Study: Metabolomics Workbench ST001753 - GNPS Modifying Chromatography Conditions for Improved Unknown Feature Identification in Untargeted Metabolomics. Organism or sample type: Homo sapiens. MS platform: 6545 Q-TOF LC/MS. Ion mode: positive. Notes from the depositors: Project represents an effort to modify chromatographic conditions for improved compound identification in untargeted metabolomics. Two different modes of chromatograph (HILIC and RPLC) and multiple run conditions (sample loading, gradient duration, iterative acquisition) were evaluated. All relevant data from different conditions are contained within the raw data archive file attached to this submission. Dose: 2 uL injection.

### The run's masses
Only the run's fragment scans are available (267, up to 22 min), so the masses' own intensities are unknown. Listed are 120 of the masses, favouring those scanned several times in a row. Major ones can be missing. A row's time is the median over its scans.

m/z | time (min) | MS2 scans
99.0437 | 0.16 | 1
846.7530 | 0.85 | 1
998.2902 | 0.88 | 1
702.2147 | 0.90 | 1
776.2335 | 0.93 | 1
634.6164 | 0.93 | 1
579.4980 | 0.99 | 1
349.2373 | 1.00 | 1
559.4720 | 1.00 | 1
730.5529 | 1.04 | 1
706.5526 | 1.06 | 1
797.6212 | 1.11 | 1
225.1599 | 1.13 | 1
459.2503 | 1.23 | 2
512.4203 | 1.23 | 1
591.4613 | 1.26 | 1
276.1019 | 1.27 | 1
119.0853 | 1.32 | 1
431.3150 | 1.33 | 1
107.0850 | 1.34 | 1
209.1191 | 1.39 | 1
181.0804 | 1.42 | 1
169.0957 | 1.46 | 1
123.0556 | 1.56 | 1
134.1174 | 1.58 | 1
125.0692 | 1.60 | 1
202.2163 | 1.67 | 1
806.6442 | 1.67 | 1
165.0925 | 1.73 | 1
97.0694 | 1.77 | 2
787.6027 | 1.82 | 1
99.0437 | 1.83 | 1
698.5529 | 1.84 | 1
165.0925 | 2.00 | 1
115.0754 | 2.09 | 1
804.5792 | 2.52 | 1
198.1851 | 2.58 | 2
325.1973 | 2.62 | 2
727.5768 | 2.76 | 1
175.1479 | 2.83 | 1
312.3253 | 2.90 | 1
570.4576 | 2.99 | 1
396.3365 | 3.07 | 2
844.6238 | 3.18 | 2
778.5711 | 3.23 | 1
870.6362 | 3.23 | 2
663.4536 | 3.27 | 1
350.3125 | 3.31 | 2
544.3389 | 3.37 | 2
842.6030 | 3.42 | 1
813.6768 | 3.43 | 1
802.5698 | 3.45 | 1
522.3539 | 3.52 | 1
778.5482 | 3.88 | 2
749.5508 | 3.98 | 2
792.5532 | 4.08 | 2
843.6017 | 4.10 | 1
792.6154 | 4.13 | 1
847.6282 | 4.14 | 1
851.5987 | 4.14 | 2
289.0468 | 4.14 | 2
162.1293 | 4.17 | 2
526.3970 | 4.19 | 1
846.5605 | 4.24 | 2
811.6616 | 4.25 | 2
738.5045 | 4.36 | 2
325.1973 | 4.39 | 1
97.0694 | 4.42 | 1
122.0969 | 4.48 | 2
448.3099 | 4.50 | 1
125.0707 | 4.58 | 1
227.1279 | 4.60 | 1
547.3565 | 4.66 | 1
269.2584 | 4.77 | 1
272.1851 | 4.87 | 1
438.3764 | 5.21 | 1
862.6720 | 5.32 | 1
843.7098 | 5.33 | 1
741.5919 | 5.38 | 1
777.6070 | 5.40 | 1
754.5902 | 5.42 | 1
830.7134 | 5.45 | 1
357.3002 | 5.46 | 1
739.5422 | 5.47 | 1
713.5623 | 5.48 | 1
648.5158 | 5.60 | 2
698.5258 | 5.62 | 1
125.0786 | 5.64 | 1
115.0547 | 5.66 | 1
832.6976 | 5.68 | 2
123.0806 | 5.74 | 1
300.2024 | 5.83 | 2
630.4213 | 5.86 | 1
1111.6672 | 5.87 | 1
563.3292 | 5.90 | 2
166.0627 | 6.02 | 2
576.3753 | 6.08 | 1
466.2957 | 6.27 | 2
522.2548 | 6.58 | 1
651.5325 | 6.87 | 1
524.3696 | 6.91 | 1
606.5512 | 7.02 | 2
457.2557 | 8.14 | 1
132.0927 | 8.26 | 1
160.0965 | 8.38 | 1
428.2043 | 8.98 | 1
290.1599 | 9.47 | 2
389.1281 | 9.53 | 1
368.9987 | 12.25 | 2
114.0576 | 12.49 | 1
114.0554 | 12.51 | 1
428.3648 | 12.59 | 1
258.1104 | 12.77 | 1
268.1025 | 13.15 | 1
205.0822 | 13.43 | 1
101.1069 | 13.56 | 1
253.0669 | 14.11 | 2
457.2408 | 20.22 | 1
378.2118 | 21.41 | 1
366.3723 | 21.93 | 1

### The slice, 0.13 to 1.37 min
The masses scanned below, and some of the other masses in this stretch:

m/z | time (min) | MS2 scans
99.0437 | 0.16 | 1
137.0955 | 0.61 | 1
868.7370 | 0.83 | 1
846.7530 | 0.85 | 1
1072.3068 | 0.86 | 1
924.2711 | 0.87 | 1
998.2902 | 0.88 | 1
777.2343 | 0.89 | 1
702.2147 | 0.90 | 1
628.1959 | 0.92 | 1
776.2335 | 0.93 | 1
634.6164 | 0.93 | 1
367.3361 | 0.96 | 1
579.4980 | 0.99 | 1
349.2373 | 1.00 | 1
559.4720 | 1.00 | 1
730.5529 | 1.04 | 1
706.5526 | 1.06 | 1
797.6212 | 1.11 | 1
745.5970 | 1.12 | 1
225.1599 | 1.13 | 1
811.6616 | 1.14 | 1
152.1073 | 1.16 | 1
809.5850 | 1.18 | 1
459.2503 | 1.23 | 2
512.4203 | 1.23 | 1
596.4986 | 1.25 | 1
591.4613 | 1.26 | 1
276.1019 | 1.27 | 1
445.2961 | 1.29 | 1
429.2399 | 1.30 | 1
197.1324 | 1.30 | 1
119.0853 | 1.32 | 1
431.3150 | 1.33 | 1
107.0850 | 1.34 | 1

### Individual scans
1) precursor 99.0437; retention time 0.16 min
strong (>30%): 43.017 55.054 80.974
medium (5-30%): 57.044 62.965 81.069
Ion C5H7O2+, likely [M+H]+ of C5H6O2; structure open. Estimated probability 0.75.
Peak formulas, by exact mass: m/z 55.054 C4H7+ (loss of CO2); m/z 43.017 C2H3O+ (loss of C3H4O)

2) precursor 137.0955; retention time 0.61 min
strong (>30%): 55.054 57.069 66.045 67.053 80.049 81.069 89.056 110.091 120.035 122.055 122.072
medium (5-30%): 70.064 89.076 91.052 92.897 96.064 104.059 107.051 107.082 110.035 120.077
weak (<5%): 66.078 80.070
Low-mass fragments fit 80.049 C5H6N+, 70.064 C4H8N+, 57.069 C4H9+, 55.054 C4H7+.

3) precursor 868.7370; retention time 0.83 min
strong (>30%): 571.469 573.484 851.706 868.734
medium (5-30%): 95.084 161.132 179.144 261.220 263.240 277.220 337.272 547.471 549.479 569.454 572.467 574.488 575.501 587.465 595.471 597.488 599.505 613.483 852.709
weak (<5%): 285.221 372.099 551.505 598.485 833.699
Ion formula C55H98NO6+; adduct and structure open. Estimated probability 0.98.
Peak formulas, by exact mass: m/z 868.734 C55H98NO6+ precursor; m/z 851.706 C55H95O6+ (loss of NH3); m/z 833.699 C55H93O5+ (loss of H2O + NH3); m/z 613.483 C39H65O5+; m/z 599.505 C39H67O4+; m/z 598.485 C38H64NO4+; m/z 597.488 C39H65O4+; m/z 595.471 C39H63O4+; m/z 587.465 C37H63O5+; m/z 575.501 C37H67O4+; m/z 573.484 C37H65O4+; m/z 572.467 C36H62NO4+; m/z 571.469 C37H63O4+; m/z 569.454 C37H61O4+; m/z 551.505 C35H67O4+; m/z 547.471 C35H63O4+; m/z 337.272 C21H37O3+; m/z 285.221 C20H29O+; m/z 261.220 C18H29O+; m/z 179.144 C12H19O+; m/z 161.132 C12H17+; m/z 95.084 C7H11+

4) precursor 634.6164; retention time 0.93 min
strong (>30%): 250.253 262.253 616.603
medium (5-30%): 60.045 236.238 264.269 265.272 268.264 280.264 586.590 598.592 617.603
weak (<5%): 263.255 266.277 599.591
Ion C41H80NO3+, likely [M+H]+ of C41H79NO3; structure open. Estimated probability 0.95.
Peak formulas, by exact mass: m/z 616.603 C41H78NO2+ (loss of H2O); m/z 598.592 C41H76NO+ (loss of 2 H2O); m/z 586.590 C40H76NO+ (loss of CH4O2); m/z 280.264 C18H34NO+; m/z 268.264 C17H34NO+; m/z 264.269 C18H34N+; m/z 262.253 C18H32N+; m/z 250.253 C17H32N+; m/z 236.238 C16H30N+; m/z 60.045 C2H6NO+

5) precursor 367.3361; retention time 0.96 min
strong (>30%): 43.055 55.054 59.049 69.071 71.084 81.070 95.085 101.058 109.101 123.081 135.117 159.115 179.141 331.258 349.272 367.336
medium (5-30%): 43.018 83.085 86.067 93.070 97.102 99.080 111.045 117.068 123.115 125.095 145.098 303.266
Ion formula probably C27H43+. Some main peaks are unassigned, so the spectrum may be mixed.

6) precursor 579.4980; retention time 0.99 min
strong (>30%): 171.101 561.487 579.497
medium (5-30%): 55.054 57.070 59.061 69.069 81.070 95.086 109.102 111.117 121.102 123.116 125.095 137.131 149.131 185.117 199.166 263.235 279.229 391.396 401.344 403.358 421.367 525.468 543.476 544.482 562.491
Precursor ion composition C36H67O5+; no structure assigned.
Peak formulas, by exact mass: m/z 579.497 C36H67O5+ precursor; m/z 561.487 C36H65O4+ (loss of H2O); m/z 543.476 C36H63O3+ (loss of 2 H2O); m/z 525.468 C36H61O2+ (loss of 3 H2O); m/z 421.367 C27H49O3+; m/z 403.358 C27H47O2+; m/z 391.396 C27H51O+; m/z 263.235 C18H31O+; m/z 185.117 C10H17O3+; m/z 171.101 C9H15O3+; m/z 125.095 C8H13O+; m/z 123.116 C9H15+; m/z 121.102 C9H13+; m/z 111.117 C8H15+; m/z 109.102 C8H13+; m/z 95.086 C7H11+; m/z 81.070 C6H9+; m/z 69.069 C5H9+; m/z 57.070 C4H9+; m/z 55.054 C4H7+

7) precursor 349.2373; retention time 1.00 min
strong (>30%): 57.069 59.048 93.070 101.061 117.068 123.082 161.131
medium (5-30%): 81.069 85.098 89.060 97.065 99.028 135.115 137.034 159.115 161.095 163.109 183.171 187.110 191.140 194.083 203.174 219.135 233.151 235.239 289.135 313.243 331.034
Ion formula C21H33O4+; adduct and structure open.

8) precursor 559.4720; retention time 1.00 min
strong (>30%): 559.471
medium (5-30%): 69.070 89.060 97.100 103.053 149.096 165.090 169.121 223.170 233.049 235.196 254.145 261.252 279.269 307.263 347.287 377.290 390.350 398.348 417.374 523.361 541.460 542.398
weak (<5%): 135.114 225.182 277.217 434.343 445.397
Ion formula probably C36H63O4+. Estimated probability 0.59.
Peak formulas, by exact mass: m/z 559.471 C36H63O4+ precursor; m/z 541.460 C36H61O3+ (loss of H2O); m/z 417.374 C28H49O2+; m/z 390.350 C26H46O2+•; m/z 307.263 C20H35O2+; m/z 279.269 C19H35O+; m/z 277.217 C18H29O2+; m/z 223.170 C14H23O2+; m/z 169.121 C10H17O2+; m/z 165.090 C10H13O2+; m/z 149.096 C10H13O+; m/z 103.053 C8H7+; m/z 69.070 C5H9+

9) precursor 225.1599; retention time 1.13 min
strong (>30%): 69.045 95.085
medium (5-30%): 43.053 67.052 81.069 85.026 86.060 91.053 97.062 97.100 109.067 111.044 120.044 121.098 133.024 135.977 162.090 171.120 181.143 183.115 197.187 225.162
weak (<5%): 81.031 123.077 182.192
Ion C12H21N2O2+, likely [M+H]+ of C12H20N2O2; structure open. Estimated probability 0.74.
Peak formulas, by exact mass: m/z 225.162 C12H21N2O2+ precursor; m/z 121.098 C4H13N2O2+; m/z 120.044 C7H6NO+; m/z 111.044 C6H7O2+; m/z 95.085 C7H11+; m/z 91.053 C7H7+; m/z 86.060 C4H8NO+; m/z 81.069 C6H9+; m/z 69.045 C3H5N2+; m/z 43.053 C3H7+

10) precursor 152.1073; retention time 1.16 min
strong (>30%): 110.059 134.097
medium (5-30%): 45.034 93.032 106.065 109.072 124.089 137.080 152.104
[M+H]+ of C9H13NO; best candidate, uncertain: Cathine, CC(N)C(O)c1ccccc1. Estimated probability 0.61.
Peak formulas, by exact mass: m/z 134.097 C9H12N+ (loss of H2O); m/z 110.059 C6H8NO+ (loss of C3H6); m/z 106.065 C7H8N+ (loss of C2H6O); m/z 93.032 C6H5O+ (loss of C3H9N); m/z 45.034 C2H5O+
Chance of each structure for C9H13NO [M+H]+: Cathine, CC(N)C(O)c1ccccc1, p=0.61; something else, p=0.39

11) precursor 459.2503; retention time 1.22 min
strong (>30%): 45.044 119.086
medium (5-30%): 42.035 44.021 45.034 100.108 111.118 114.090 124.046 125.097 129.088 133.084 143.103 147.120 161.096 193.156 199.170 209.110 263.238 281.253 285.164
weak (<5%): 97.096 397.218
Low-mass fragments fit 125.097 C8H13O+, 119.086 C9H11+, 111.118 C8H15+, 45.034 C2H5O+.

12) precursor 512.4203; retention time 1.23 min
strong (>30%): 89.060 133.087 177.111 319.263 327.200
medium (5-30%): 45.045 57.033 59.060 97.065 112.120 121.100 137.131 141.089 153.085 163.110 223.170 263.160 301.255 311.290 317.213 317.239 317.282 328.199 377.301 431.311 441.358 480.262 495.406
Low-mass fragments fit 89.060 C4H9O2+, 59.060 C2H7N2+, 57.033 C3H5O+.

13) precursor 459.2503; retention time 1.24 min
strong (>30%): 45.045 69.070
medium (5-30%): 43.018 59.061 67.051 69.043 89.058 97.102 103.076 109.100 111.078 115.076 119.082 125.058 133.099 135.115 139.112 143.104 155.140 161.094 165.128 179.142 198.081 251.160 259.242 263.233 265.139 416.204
Low-mass fragments fit 165.128 C11H17O+, 139.112 C9H15O+, 103.076 C5H11O2+, 97.102 C7H13+, 89.058 C4H9O2+, 69.070 C5H9+, 59.061 C2H7N2+, 43.018 C2H3O+.

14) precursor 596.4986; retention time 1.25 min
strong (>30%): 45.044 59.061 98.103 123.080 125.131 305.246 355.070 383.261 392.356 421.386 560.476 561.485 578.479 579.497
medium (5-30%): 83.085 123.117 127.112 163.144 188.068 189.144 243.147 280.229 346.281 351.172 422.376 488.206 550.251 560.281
Neutral losses: 2 H2O to 560.476. Low-mass fragments fit 127.112 C8H15O+, 123.117 C9H15+, 83.085 C6H11+, 59.061 C2H7N2+.

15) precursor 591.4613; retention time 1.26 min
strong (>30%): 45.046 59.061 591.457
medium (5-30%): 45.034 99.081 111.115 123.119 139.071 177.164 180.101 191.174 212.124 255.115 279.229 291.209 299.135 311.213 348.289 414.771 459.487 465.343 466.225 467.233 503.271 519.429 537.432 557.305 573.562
Low-mass fragments fit 99.081 C6H11O+, 59.061 C2H7N2+, 45.034 C2H5O+.

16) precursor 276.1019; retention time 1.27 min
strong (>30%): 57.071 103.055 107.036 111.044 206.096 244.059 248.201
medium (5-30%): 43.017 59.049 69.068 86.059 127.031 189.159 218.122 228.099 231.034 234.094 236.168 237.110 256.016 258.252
Ion formula probably C18H14NO2+. Estimated probability 0.60.
Peak formulas, by exact mass: m/z 206.096 C15H12N+ (loss of C3H2O2); m/z 111.044 C6H7O2+; m/z 107.036 C6H5NO+•; m/z 103.055 C8H7+; m/z 43.017 C2H3O+

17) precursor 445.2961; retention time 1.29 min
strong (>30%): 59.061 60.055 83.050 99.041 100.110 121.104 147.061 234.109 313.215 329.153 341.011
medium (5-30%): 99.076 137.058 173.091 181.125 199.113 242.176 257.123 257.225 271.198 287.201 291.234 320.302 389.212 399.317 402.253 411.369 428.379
Low-mass fragments fit 83.050 C5H7O+, 59.061 C2H7N2+.

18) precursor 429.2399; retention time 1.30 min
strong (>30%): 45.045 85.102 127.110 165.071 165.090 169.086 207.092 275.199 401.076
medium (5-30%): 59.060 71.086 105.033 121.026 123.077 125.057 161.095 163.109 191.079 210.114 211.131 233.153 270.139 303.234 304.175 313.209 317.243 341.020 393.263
Neutral losses: HCl to 393.263. Low-mass fragments fit 85.102 C6H13+, 71.086 C5H11+, 59.060 C2H7N2+.

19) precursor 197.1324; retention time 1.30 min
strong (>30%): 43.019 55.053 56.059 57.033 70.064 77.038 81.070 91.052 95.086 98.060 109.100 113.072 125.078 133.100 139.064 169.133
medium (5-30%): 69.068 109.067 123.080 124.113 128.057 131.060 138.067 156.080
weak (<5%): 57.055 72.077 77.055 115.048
Low-mass fragments fit 95.086 C7H11+.

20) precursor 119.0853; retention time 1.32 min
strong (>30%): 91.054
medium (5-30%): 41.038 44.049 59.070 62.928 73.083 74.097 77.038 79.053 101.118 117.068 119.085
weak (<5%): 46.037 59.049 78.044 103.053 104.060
Ion formula C9H11+; adduct and structure open. Estimated probability 0.96.
Peak formulas, by exact mass: m/z 119.085 C9H11+ precursor; m/z 103.053 C8H7+ (loss of CH4); m/z 91.054 C7H7+ (loss of C2H4); m/z 79.053 C6H7+ (loss of C3H4); m/z 77.038 C6H5+ (loss of C3H6); m/z 41.038 C3H5+ (loss of C6H6)

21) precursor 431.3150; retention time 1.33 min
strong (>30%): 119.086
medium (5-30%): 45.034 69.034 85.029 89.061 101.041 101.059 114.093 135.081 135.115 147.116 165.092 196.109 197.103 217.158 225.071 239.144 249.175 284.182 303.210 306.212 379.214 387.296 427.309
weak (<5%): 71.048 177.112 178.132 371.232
Ion formula probably C27H43O4+. Estimated probability 0.59.
Peak formulas, by exact mass: m/z 217.158 C15H21O+; m/z 165.092 C10H13O2+; m/z 147.116 C11H15+; m/z 135.081 C9H11O+; m/z 119.086 C9H11+; m/z 101.059 C5H9O2+; m/z 85.029 C4H5O2+; m/z 71.048 C4H7O+; m/z 69.034 C4H5O+; m/z 45.034 C2H5O+

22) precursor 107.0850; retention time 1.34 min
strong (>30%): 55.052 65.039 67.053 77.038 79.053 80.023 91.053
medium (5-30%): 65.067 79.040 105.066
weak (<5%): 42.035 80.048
Ion formula C8H11+; adduct and structure open. Estimated probability 1.00.
Peak formulas, by exact mass: m/z 91.053 C7H7+ (loss of CH4); m/z 79.053 C6H7+ (loss of C2H4); m/z 77.038 C6H5+ (loss of C2H6); m/z 67.053 C5H7+ (loss of C3H4); m/z 65.039 C5H5+ (loss of C3H6)

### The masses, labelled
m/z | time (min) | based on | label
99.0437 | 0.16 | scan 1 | probably C5H6O2 [M+H]+
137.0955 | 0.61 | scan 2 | unknown
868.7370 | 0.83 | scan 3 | C55H98NO6+
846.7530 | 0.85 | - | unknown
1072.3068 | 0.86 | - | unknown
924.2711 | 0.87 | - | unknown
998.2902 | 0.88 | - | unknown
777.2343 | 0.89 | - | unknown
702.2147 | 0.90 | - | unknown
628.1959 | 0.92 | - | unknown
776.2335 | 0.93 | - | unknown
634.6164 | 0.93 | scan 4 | probably C41H79NO3 [M+H]+
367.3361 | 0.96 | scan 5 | tentatively C27H43+ (the spectrum may be mixed)
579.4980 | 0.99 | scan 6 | C36H67O5+
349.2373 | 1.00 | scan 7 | probably C21H33O4+
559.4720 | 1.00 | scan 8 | tentatively C36H63O4+
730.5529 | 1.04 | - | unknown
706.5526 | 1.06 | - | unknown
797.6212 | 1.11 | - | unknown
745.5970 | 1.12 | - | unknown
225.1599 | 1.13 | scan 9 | probably C12H20N2O2 [M+H]+
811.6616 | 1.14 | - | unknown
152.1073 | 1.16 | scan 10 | tentatively Cathine, C9H13NO [M+H]+
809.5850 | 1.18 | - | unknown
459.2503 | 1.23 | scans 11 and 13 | unknown
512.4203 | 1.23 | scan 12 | unknown
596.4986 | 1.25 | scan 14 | unknown
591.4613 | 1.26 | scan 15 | unknown
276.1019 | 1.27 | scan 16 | tentatively C18H14NO2+
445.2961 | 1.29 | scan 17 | unknown
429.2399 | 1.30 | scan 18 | unknown
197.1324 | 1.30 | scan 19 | unknown
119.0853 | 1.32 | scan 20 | C9H11+
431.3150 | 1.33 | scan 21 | tentatively C27H43O4+
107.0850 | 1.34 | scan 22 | C8H11+